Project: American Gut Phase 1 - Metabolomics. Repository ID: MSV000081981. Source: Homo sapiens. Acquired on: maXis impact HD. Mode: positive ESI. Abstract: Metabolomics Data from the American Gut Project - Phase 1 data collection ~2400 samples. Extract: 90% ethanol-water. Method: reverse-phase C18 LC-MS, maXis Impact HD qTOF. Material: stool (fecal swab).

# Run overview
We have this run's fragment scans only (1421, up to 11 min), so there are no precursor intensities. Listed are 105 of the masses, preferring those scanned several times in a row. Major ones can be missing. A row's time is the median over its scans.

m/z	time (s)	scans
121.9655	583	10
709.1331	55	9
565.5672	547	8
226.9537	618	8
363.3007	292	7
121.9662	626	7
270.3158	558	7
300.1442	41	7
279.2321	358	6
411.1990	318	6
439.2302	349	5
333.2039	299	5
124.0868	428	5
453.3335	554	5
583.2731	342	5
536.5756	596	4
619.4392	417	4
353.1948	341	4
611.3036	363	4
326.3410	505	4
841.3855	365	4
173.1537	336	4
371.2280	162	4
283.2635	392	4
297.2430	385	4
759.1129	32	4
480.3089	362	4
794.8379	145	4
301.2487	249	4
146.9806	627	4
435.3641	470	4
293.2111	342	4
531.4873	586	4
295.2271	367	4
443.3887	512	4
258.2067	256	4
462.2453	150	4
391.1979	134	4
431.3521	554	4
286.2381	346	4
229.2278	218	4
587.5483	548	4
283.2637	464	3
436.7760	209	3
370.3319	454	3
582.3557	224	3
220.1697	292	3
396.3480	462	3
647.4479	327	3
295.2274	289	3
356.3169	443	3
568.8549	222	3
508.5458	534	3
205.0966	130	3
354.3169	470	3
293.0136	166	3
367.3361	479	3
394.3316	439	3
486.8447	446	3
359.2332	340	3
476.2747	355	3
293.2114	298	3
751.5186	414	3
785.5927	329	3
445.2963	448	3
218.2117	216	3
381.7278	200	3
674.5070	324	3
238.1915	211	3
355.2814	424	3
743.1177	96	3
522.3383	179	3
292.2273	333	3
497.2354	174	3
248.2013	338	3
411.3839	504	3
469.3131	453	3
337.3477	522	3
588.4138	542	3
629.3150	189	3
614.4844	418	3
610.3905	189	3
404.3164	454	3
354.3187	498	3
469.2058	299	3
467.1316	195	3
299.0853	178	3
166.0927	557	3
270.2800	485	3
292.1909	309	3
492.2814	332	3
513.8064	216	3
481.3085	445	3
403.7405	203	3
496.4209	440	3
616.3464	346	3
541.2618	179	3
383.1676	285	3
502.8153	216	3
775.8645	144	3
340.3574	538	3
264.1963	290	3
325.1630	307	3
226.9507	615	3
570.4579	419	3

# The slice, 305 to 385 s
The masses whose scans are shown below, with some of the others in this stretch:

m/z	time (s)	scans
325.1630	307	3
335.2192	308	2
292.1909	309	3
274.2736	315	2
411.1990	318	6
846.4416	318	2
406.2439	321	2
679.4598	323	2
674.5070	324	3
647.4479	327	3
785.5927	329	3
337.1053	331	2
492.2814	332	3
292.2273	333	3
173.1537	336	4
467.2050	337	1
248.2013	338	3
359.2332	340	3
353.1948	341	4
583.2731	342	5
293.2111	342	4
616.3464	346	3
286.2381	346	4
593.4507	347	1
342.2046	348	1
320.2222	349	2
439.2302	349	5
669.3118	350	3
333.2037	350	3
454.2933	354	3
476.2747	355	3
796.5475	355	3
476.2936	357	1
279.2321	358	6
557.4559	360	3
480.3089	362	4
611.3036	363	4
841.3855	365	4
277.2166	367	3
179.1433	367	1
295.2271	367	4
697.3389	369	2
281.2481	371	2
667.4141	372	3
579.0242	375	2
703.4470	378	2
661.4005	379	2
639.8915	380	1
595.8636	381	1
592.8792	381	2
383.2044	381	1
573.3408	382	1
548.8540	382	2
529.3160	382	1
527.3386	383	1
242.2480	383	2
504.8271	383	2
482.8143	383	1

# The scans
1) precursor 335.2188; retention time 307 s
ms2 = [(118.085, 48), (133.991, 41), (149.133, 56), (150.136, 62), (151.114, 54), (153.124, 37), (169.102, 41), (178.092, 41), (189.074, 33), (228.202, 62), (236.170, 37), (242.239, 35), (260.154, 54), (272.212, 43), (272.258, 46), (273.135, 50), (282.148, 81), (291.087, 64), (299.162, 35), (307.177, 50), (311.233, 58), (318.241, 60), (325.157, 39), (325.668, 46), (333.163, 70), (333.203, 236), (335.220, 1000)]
Tentative composition C18H32NaO4+. A better scan would help confirm this.

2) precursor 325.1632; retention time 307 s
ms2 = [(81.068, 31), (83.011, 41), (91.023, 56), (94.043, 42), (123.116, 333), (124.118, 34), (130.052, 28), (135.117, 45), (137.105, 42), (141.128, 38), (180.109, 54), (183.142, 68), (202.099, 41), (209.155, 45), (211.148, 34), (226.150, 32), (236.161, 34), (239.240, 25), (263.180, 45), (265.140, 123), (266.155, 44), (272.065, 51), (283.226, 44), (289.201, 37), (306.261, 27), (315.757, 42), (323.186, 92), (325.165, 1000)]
Low-mass fragments fit 141.128 C9H17O+, 135.117 C10H15+.

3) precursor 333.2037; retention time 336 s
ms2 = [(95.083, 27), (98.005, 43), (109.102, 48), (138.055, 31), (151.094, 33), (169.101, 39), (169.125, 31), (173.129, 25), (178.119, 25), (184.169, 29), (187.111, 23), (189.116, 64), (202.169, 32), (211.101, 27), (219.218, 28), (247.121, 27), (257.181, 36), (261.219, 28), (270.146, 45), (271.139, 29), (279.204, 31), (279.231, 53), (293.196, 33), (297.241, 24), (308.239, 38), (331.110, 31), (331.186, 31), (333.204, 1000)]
Tentative composition C18H30NaO4+. Another ion of the same compound would help confirm this.

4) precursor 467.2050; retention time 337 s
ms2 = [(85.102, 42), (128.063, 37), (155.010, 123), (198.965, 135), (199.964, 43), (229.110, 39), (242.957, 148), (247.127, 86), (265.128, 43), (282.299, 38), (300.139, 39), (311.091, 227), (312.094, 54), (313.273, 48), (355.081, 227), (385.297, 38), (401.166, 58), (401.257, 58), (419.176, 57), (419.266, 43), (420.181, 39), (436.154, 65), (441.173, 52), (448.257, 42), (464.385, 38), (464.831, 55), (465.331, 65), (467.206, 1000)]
Tentative composition C25H32NaO7+.

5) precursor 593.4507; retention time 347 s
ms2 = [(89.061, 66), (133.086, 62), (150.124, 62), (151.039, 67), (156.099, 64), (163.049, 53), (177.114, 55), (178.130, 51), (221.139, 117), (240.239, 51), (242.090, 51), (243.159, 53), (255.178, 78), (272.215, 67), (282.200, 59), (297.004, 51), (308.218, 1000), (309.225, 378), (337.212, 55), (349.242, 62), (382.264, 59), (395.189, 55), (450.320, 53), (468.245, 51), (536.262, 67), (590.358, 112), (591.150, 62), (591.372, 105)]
[2M+Na]+ of C16H31NO3; a weak lead is 2-(decanoylamino)hexanoic acid, CCCCCCCCCC(=O)NC(CCCC)C(=O)O or something close to it. Another ion of the same compound would help confirm this. Estimated probability 0.50.
Peaks:
  151.039 C8H7O3+
  156.099 C6H15NNaO2+
  163.049 C8H7N2O2+
  243.159 C13H23O4+
  450.320 C24H45NNaO5+

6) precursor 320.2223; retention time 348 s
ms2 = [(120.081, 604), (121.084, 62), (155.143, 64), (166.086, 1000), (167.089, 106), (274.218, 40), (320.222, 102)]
[M+H]+, C19H29NO3, C(CCCCCC)CCC(=O)NC(Cc1ccccc1)C(=O)O, Phe-C10:0 [level 2].
Peaks:
  120.081 C8H10N+ phenylalanine immonium
  155.143 C10H19O+
  166.086 C9H12NO2+
  320.222 C19H30NO3+ (precursor)

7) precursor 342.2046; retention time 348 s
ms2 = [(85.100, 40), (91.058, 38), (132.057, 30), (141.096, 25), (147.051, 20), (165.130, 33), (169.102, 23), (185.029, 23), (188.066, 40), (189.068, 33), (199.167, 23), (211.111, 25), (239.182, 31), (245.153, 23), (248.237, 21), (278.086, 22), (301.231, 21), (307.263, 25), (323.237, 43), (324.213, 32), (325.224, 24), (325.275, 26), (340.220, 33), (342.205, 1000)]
Comes out with scan 6, and together they fit one molecule, C19H29NO3, as [M+H]+ there and [M+Na]+ here. That would make the ion C19H29NNaO3+.

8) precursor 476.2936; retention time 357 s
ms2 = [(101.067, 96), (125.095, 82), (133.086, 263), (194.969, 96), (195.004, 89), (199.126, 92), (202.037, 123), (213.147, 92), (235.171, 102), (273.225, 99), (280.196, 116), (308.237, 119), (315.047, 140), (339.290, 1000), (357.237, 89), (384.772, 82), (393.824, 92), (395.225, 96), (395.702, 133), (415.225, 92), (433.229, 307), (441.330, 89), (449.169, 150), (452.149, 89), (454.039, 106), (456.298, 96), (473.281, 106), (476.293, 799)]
Low-mass fragments fit 133.086 C6H13O3+. Commonly read as 133.086 (polyethylene glycol unit), though other structures fit.

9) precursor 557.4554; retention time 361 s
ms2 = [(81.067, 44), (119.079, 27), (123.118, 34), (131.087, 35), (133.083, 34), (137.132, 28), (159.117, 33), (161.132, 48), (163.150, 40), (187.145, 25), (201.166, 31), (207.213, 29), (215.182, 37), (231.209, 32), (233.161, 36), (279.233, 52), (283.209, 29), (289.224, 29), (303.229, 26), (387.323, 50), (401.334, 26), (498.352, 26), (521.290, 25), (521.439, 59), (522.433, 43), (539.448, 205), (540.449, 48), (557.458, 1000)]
Tentative composition C36H61O4+. A better scan would help confirm this.

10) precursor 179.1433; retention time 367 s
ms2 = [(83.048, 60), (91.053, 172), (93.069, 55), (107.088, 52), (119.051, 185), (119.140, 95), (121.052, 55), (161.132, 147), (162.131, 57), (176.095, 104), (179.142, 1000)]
Likely formula C12H18O ([M+H]+, ion C12H19O+).

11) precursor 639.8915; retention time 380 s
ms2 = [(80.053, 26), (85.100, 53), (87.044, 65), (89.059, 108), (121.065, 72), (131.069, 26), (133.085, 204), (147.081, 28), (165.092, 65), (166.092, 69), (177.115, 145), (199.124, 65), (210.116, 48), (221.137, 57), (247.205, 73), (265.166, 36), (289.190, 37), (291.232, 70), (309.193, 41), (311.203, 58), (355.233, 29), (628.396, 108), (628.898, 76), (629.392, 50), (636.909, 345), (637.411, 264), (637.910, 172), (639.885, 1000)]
Low-mass fragments fit 121.065 C8H9O+, 89.059 C4H9O2+, 87.044 C4H7O2+, 85.100 C6H13+. Commonly read as 89.059 (polyethylene glycol unit), though other structures fit.

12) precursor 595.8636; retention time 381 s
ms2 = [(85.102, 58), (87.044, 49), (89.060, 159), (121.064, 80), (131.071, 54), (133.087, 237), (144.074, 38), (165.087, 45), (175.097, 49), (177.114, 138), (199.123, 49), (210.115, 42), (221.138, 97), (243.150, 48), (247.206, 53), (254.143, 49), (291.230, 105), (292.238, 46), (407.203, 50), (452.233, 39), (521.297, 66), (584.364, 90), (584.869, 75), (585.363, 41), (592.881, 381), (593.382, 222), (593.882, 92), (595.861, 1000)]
Low-mass fragments fit 131.071 C6H11O3+, 121.064 C8H9O+, 89.060 C4H9O2+, 87.044 C4H7O2+, 85.102 C6H13+. Commonly read as 89.060 (polyethylene glycol unit), though other structures fit.

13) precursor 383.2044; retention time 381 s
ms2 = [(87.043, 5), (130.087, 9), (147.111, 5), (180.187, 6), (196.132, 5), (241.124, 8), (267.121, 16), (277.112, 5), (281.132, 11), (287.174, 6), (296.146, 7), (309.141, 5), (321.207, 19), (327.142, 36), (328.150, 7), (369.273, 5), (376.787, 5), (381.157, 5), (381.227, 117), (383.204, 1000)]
Tentative composition C18H32NaO7+. A better scan would help confirm this.

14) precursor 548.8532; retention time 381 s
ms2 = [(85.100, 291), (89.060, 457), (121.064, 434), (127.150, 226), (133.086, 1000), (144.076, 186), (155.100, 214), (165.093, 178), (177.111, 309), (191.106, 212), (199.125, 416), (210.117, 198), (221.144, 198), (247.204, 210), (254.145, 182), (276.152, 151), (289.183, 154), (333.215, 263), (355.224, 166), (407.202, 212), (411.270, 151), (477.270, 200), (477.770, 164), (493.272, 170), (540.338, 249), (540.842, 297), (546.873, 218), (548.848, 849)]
Low-mass fragments fit 144.076 C5H10N3O2+, 133.086 C6H13O3+, 89.060 C4H9O2+. Commonly read as 133.086 (polyethylene glycol unit), 89.060 (polyethylene glycol unit), though other structures fit.

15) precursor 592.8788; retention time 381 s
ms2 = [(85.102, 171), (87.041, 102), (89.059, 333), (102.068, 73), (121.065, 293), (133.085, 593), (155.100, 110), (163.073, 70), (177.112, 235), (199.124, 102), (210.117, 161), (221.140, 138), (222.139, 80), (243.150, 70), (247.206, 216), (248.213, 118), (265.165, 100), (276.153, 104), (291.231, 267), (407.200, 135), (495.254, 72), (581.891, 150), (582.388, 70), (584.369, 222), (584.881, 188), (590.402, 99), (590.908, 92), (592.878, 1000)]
Low-mass fragments fit 85.102 C6H13+.

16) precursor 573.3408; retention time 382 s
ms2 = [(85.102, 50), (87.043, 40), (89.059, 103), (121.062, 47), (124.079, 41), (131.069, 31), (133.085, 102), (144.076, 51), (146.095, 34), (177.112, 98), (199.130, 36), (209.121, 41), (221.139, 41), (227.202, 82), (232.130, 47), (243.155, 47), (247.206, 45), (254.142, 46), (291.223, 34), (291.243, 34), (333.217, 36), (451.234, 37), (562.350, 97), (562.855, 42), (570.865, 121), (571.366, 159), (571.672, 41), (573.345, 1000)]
Low-mass fragments fit 144.076 C5H10N3O2+, 89.059 C4H9O2+. Commonly read as 89.059 (polyethylene glycol unit), though other structures fit.

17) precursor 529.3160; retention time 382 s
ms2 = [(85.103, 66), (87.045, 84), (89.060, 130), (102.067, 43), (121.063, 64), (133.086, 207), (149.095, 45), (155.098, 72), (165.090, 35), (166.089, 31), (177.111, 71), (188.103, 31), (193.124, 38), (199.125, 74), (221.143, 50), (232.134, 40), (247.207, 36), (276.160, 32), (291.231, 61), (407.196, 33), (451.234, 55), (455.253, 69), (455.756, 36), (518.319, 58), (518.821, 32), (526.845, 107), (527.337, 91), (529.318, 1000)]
Low-mass fragments fit 133.086 C6H13O3+, 89.060 C4H9O2+. Commonly read as 133.086 (polyethylene glycol unit), 89.060 (polyethylene glycol unit), though other structures fit.

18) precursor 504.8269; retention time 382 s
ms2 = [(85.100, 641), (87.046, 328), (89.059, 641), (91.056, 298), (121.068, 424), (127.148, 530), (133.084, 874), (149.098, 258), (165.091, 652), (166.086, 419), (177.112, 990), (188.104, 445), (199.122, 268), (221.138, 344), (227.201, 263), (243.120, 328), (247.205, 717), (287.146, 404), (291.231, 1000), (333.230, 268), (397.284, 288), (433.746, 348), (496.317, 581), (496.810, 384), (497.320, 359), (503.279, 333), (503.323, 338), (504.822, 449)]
Low-mass fragments fit 166.086 C9H12NO2+, 127.148 C9H19+, 89.059 C4H9O2+. Commonly read as 89.059 (polyethylene glycol unit), though other structures fit.

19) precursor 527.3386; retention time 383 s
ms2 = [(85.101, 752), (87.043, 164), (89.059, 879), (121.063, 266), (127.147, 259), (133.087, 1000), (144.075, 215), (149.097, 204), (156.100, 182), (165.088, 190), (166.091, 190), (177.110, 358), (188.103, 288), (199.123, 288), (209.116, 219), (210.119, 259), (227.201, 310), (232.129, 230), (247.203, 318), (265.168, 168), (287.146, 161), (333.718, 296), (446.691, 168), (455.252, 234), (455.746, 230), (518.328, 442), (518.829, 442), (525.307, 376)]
Low-mass fragments fit 89.059 C4H9O2+, 85.101 C6H13+. Commonly read as 89.059 (polyethylene glycol unit), though other structures fit.

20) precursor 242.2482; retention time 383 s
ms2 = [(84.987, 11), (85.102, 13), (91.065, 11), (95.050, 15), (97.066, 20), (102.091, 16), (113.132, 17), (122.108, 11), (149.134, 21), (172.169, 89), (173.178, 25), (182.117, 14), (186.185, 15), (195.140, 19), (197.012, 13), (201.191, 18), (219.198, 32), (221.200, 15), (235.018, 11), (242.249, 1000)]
Likely formula C15H31NO ([M+H]+, ion C15H32NO+).

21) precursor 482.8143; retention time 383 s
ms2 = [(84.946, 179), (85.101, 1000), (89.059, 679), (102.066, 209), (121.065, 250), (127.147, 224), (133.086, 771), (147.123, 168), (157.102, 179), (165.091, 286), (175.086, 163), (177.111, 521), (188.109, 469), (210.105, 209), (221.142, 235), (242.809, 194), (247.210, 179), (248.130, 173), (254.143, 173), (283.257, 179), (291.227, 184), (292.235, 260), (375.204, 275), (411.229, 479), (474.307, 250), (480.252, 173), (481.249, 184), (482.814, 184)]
Low-mass fragments fit 165.091 C10H13O2+, 133.086 C6H13O3+, 121.065 C8H9O+, 102.066 C3H8N3O+, 89.059 C4H9O2+, 85.101 C6H13+. Commonly read as 133.086 (polyethylene glycol unit), 89.059 (polyethylene glycol unit), though other structures fit.

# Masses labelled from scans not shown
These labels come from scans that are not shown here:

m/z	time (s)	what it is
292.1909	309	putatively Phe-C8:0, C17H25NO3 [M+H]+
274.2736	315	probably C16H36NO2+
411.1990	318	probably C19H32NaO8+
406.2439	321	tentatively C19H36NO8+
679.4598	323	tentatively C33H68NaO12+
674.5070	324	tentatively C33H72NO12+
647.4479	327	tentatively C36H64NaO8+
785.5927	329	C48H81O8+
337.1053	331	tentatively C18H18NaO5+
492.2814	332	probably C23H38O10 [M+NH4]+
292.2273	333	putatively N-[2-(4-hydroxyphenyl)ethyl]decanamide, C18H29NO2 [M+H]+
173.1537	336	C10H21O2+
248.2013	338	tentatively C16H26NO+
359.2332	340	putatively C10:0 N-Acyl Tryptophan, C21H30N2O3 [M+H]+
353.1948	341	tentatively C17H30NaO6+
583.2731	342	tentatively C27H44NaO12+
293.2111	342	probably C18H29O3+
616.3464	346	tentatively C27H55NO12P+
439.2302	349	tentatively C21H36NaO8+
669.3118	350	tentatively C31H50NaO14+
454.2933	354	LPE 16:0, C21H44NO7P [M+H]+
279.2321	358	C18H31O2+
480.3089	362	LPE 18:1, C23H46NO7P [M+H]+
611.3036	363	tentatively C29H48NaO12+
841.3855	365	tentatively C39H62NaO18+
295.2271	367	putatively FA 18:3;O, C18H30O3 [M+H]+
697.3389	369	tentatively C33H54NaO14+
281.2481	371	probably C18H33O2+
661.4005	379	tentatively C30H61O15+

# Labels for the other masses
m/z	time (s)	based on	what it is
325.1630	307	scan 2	unknown
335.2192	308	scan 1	tentatively C18H32NaO4+
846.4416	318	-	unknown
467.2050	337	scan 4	tentatively C25H32NaO7+
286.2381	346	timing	probably [M+H]+ of the molecule that gives 593.4507 (tentatively 2-(decanoylamino)hexanoic acid or an isomer)
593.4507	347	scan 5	tentatively 2-(decanoylamino)hexanoic acid or an isomer, C16H31NO3 [2M+Na]+
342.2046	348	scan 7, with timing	probably [M+Na]+ of the molecule that gives 320.2222 (putatively Phe-C10:0)
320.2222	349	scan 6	putatively Phe-C10:0, C19H29NO3 [M+H]+
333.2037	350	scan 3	tentatively C18H30NaO4+
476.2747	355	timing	probably [M+Na]+ of the molecule that gives 454.2933 (LPE 16:0)
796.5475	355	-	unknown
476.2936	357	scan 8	unknown
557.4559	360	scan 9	tentatively C36H61O4+
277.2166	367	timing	probably [M+H-H2O]+ of the molecule that gives 295.2271 (putatively FA 18:3;O)
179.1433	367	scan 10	probably C12H18O [M+H]+
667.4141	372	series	likely an ethoxylated polymer, in a series 44.026 Da apart in neutral mass
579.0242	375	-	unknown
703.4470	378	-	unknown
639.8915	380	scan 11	unknown
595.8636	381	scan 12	unknown
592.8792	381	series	likely an ethoxylated polymer, in a series 44.026 Da apart in neutral mass
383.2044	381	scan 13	tentatively C18H32NaO7+
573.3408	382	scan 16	unknown
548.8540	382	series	likely an ethoxylated polymer, in a series 44.026 Da apart in neutral mass
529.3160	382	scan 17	unknown
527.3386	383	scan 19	unknown
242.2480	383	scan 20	probably C15H31NO [M+H]+
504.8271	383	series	likely an ethoxylated polymer, in a series 44.026 Da apart in neutral mass
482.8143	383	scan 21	unknown

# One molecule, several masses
- At 347 s, 2 masses probably come from one molecule, tentatively 2-(decanoylamino)hexanoic acid or an isomer (C16H31NO3): 593.4507 [2M+Na]+ and 286.2381 [M+H]+.
- At 349 s, 2 masses probably come from one molecule, putatively Phe-C10:0 (C19H29NO3): 320.2222 [M+H]+ and 342.2046 [M+Na]+.
- At 354 s, 2 masses probably come from one molecule, LPE 16:0 (C21H44NO7P): 454.2933 [M+H]+ and 476.2747 [M+Na]+.
- At 367 s, 2 masses probably come from one molecule, putatively FA 18:3;O (C18H30O3): 295.2271 [M+H]+ and 277.2166 [M+H-H2O]+.